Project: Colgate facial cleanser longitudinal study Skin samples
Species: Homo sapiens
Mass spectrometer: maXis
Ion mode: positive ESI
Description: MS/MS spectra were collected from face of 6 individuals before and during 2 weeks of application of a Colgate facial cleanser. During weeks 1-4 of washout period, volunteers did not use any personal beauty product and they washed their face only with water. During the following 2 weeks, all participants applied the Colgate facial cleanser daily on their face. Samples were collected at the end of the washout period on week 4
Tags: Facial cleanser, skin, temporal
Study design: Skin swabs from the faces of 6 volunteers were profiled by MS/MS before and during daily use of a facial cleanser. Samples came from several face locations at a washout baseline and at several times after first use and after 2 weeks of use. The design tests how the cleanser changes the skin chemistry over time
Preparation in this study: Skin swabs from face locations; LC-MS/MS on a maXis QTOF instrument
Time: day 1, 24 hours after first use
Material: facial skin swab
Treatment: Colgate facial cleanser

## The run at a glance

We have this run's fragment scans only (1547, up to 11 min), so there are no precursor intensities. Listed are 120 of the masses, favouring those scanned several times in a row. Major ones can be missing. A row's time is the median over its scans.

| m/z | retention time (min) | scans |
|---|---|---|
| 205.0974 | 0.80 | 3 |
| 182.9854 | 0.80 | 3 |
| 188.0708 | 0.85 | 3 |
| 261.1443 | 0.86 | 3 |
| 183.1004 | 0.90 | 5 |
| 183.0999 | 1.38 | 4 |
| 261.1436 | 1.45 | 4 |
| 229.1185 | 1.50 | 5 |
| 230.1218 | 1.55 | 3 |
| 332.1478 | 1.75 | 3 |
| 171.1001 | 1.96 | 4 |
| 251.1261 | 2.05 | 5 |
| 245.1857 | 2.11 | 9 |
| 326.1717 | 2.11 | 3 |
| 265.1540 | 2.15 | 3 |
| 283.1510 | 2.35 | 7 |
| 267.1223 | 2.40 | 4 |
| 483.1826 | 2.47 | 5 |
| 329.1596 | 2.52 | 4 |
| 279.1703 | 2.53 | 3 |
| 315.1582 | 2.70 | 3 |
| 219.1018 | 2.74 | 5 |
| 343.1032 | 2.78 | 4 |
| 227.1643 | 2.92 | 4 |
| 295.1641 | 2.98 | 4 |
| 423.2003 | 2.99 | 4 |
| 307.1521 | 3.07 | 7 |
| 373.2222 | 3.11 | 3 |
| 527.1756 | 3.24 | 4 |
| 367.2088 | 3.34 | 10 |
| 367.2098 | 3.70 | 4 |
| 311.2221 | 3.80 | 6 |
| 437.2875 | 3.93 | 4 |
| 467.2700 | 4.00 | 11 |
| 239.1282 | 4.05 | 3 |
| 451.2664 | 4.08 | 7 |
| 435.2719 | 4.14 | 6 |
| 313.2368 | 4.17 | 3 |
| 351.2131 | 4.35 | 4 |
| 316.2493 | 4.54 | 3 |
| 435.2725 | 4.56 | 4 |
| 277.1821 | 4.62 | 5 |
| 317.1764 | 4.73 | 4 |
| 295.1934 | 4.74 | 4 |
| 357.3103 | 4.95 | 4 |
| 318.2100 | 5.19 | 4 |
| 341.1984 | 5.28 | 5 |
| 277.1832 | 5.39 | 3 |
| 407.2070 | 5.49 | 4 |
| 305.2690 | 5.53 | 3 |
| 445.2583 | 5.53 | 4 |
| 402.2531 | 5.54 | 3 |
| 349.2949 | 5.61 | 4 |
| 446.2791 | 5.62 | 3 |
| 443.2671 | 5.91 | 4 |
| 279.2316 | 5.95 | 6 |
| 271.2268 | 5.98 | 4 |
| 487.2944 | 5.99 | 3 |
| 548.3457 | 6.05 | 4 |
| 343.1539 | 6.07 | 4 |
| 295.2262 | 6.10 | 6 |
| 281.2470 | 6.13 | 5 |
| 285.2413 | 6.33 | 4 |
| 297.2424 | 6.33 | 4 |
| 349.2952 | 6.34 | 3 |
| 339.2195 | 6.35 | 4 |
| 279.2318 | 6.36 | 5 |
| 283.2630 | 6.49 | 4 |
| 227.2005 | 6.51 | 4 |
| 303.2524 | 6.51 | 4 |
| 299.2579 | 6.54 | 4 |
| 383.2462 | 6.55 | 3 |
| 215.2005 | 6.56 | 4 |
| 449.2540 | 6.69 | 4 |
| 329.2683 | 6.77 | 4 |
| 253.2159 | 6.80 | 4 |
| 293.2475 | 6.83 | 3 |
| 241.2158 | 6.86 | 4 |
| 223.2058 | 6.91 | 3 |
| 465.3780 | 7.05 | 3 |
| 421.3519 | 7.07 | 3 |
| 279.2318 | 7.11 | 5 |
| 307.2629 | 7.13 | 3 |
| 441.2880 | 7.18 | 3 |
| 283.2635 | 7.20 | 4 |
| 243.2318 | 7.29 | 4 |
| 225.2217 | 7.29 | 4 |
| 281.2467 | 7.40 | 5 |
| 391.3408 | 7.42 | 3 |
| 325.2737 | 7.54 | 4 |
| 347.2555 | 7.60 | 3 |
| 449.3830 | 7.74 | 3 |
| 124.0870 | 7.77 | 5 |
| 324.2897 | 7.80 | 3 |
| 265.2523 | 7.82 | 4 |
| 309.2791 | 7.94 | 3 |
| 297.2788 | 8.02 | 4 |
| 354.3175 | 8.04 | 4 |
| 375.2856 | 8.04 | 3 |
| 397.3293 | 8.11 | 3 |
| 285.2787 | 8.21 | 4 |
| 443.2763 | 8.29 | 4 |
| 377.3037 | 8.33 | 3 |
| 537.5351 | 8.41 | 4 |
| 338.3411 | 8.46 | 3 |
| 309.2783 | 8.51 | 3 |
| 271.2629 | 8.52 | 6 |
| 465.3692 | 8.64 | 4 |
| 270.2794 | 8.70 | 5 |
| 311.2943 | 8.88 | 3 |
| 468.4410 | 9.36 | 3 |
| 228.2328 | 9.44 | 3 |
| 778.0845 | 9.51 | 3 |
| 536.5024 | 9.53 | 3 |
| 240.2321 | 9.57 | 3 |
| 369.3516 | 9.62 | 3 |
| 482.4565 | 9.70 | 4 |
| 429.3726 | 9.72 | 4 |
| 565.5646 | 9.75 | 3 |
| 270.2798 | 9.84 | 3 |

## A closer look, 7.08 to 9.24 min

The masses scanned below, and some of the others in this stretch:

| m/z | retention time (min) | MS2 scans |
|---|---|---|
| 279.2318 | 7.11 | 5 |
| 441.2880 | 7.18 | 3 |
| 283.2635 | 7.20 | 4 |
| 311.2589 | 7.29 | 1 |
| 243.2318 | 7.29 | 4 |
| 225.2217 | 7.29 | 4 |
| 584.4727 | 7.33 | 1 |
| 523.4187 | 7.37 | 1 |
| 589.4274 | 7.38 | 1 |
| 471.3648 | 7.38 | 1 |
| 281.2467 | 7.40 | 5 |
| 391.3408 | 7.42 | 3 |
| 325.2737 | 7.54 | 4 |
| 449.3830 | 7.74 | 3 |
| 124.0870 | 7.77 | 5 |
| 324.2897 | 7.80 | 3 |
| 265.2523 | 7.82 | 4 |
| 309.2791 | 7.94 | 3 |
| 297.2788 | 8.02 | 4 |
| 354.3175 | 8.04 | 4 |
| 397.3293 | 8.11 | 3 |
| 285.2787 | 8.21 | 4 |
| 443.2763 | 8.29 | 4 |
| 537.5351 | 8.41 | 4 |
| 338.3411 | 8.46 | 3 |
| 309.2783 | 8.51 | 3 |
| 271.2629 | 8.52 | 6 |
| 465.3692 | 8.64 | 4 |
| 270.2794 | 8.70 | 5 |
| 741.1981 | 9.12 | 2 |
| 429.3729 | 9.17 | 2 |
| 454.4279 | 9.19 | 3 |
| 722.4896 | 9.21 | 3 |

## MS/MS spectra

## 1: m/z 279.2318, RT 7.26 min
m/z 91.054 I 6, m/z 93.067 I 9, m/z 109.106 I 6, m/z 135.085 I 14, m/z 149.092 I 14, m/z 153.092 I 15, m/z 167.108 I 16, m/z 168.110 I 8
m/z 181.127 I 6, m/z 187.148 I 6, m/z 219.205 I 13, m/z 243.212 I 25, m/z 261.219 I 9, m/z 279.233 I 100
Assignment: The ion is C18H31O2+. A better scan would help confirm this.

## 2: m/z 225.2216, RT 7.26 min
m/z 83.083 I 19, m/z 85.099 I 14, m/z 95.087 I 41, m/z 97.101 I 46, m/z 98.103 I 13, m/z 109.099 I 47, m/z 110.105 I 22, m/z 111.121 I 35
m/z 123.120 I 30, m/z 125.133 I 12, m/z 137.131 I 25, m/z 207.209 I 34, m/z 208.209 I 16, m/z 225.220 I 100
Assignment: The ion is C15H29O+. A better scan would help confirm this.

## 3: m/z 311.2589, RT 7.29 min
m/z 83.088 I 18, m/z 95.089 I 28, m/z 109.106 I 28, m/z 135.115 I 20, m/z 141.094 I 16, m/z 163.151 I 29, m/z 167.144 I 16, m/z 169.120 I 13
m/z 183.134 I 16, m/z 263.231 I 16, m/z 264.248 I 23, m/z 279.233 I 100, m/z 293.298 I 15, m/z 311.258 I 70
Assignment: Ion formula probably C19H35O3+. Some main peaks are unassigned, so the spectrum may be mixed.

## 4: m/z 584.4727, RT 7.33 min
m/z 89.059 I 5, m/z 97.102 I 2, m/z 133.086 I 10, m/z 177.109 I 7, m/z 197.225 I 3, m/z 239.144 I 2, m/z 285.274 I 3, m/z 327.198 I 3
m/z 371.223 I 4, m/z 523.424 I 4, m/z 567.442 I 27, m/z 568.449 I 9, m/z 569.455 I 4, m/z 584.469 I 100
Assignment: [M+NH4]+ of C30H62O9; a weak lead is CCCCCCCCCCCCCCOCCOCCOCCOCCOCCOCCOCCOCCO or something close to it. A better scan would help confirm this.
Fragment ions: 89.059 C4H9O2+ | 97.102 C7H13+ | 133.086 C6H13O3+ | 197.225 C14H29+ | 239.144 C17H19O+ | 567.442 C30H63O9+ loss of NH3 | 584.469 precursor

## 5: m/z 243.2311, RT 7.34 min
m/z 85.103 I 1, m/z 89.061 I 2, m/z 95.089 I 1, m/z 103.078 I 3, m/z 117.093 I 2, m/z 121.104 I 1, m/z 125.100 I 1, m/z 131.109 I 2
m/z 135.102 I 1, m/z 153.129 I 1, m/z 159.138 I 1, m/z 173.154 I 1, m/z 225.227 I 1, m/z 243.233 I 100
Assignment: The ion is C15H31O2+. A better scan would help confirm this.

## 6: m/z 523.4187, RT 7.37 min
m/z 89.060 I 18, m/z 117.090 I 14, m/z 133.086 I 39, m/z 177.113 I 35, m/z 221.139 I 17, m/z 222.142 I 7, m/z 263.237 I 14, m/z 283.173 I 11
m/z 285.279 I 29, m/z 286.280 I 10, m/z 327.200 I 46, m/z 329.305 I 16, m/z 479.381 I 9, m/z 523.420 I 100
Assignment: C28H59O8+; most likely C28H58O8 as [M+H]+. No structure assigned. Likely class: Organooxygen compounds.
Chance of each structure for C28H58O8 [M+H]+: CCCCCCCCCCCCCCOCCOCCOCCOCCOCCOCCOCCO, p=45% | not listed, p=55%
Fragment ions: 117.090 C6H13O2+ | 263.237 C18H31O+ | 283.173 C12H27O7+ | 285.279 C18H37O2+ | 327.200 C14H31O8+ | 329.305 C20H41O3+ | 523.420 precursor

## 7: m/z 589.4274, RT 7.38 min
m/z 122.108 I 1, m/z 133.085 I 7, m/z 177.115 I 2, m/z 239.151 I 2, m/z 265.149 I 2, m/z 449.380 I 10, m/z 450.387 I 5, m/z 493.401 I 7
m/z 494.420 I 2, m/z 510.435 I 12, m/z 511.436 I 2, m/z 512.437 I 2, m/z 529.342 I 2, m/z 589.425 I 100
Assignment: Elutes with scan 4, and together they fit one molecule, C30H62O9, as [M+NH4]+ there and [M+Na]+ here. That would make the ion C30H62NaO9+.

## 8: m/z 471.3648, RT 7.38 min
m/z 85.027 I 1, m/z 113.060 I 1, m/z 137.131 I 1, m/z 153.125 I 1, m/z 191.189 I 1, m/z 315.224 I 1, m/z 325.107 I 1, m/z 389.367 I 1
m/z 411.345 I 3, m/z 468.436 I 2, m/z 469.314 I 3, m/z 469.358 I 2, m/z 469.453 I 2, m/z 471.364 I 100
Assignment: Ion formula probably C25H52NaO6+. This ion alone may not settle the call.

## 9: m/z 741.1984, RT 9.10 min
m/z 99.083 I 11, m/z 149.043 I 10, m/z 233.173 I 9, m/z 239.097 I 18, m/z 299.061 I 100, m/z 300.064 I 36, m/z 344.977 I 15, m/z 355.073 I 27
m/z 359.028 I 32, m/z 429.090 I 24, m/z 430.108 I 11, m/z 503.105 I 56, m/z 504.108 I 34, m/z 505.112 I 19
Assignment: Reads as siloxane background ion.

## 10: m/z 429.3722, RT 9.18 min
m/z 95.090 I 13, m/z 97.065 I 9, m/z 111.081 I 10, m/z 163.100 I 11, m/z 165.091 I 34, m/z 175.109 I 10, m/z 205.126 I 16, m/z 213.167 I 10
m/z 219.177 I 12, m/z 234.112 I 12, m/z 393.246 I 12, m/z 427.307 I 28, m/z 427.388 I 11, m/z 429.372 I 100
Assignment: Ion formula probably C29H49O2+.

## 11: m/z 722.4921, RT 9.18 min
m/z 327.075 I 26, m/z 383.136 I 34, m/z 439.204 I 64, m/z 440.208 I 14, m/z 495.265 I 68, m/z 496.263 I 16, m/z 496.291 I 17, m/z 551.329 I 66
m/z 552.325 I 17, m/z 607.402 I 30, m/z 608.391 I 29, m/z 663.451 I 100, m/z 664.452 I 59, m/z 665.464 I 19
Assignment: Ion formula probably C44H69NO5P+.
Fragment ions: 327.075 C18H16O4P+ | 439.204 C26H32O4P+ | 495.265 C30H40O4P+ | 496.263 C29H39NO4P+ | 551.329 C34H48O4P+ | 552.325 C33H47NO4P+ | 608.391 C37H55NO4P+ | 663.451 C42H64O4P+ loss of C2H5NO | 664.452 C41H63NO4P+ loss of C3H6O | 665.464 C42H66O4P+ loss of C2H3NO

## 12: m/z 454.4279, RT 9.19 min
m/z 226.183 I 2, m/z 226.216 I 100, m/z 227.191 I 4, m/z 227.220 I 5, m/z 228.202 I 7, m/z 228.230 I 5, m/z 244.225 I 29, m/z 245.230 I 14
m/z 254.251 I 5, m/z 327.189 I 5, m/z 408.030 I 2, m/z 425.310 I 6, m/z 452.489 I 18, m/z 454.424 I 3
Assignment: C28H56NO3+; most likely C28H55NO3 as [M+H]+. No structure assigned. A better scan would help confirm this.
Chance of each structure for C28H55NO3 [M+H]+: 12-(hexadecanoylamino)dodecanoic acid, CCCCCCCCCCCCCCCC(=O)NCCCCCCCCCCCC(=O)O, p=31% | not listed, p=69%
Fragment ions: 226.216 C14H28NO+ | 244.225 C14H30NO2+ | 454.424 precursor

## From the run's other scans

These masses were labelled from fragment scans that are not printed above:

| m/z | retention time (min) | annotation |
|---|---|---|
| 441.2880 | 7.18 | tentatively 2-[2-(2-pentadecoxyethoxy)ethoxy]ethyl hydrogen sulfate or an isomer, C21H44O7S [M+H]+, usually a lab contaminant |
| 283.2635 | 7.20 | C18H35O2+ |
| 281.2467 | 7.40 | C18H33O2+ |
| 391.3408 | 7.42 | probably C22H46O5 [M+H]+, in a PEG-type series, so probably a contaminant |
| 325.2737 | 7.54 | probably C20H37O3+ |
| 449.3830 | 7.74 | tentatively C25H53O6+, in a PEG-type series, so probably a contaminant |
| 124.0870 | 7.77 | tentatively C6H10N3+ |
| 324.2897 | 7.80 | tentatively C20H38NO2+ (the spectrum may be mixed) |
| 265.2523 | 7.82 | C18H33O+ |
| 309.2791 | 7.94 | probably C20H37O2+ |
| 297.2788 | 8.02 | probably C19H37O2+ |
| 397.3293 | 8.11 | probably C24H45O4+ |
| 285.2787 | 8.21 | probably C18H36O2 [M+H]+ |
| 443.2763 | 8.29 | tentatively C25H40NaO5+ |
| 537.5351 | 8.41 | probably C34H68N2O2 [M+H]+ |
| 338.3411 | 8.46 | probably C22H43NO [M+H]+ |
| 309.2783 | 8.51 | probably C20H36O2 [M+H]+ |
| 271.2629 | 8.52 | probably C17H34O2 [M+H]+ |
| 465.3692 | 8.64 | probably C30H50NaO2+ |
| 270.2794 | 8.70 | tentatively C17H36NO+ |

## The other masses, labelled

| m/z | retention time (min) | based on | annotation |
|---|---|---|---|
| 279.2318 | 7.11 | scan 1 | probably C18H31O2+ |
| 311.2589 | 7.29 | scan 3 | tentatively C19H35O3+ (the spectrum may be mixed) |
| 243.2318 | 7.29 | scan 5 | probably C15H31O2+ |
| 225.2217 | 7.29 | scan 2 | probably C15H29O+ |
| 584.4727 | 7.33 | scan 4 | tentatively CCCCCCCCCCCCCCOCCOCCOCCOCCOCCOCCOCCOCCO or an isomer, C30H62O9 [M+NH4]+, usually a lab contaminant |
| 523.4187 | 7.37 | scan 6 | probably C28H58O8 [M+H]+, in a PEG-type series, so probably a contaminant |
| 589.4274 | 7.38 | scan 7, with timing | probably [M+Na]+ of the molecule that gives 584.4727 (tentatively CCCCCCCCCCCCCCOCCOCCOCCOCCOCCOCCOCCOCCO or an isomer), usually a lab contaminant |
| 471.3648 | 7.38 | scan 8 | tentatively C25H52NaO6+ |
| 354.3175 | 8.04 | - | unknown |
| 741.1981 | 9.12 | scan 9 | probably a siloxane background ion |
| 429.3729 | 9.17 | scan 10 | tentatively C29H49O2+ |
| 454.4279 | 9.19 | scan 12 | probably C28H55NO3 [M+H]+ |
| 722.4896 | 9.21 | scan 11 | tentatively C44H69NO5P+ |

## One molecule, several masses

- At 7.33 min, 2 masses probably come from one molecule, tentatively CCCCCCCCCCCCCCOCCOCCOCCOCCOCCOCCOCCOCCO or an isomer (C30H62O9), usually a lab contaminant: 584.4727 [M+NH4]+ and 589.4274 [M+Na]+.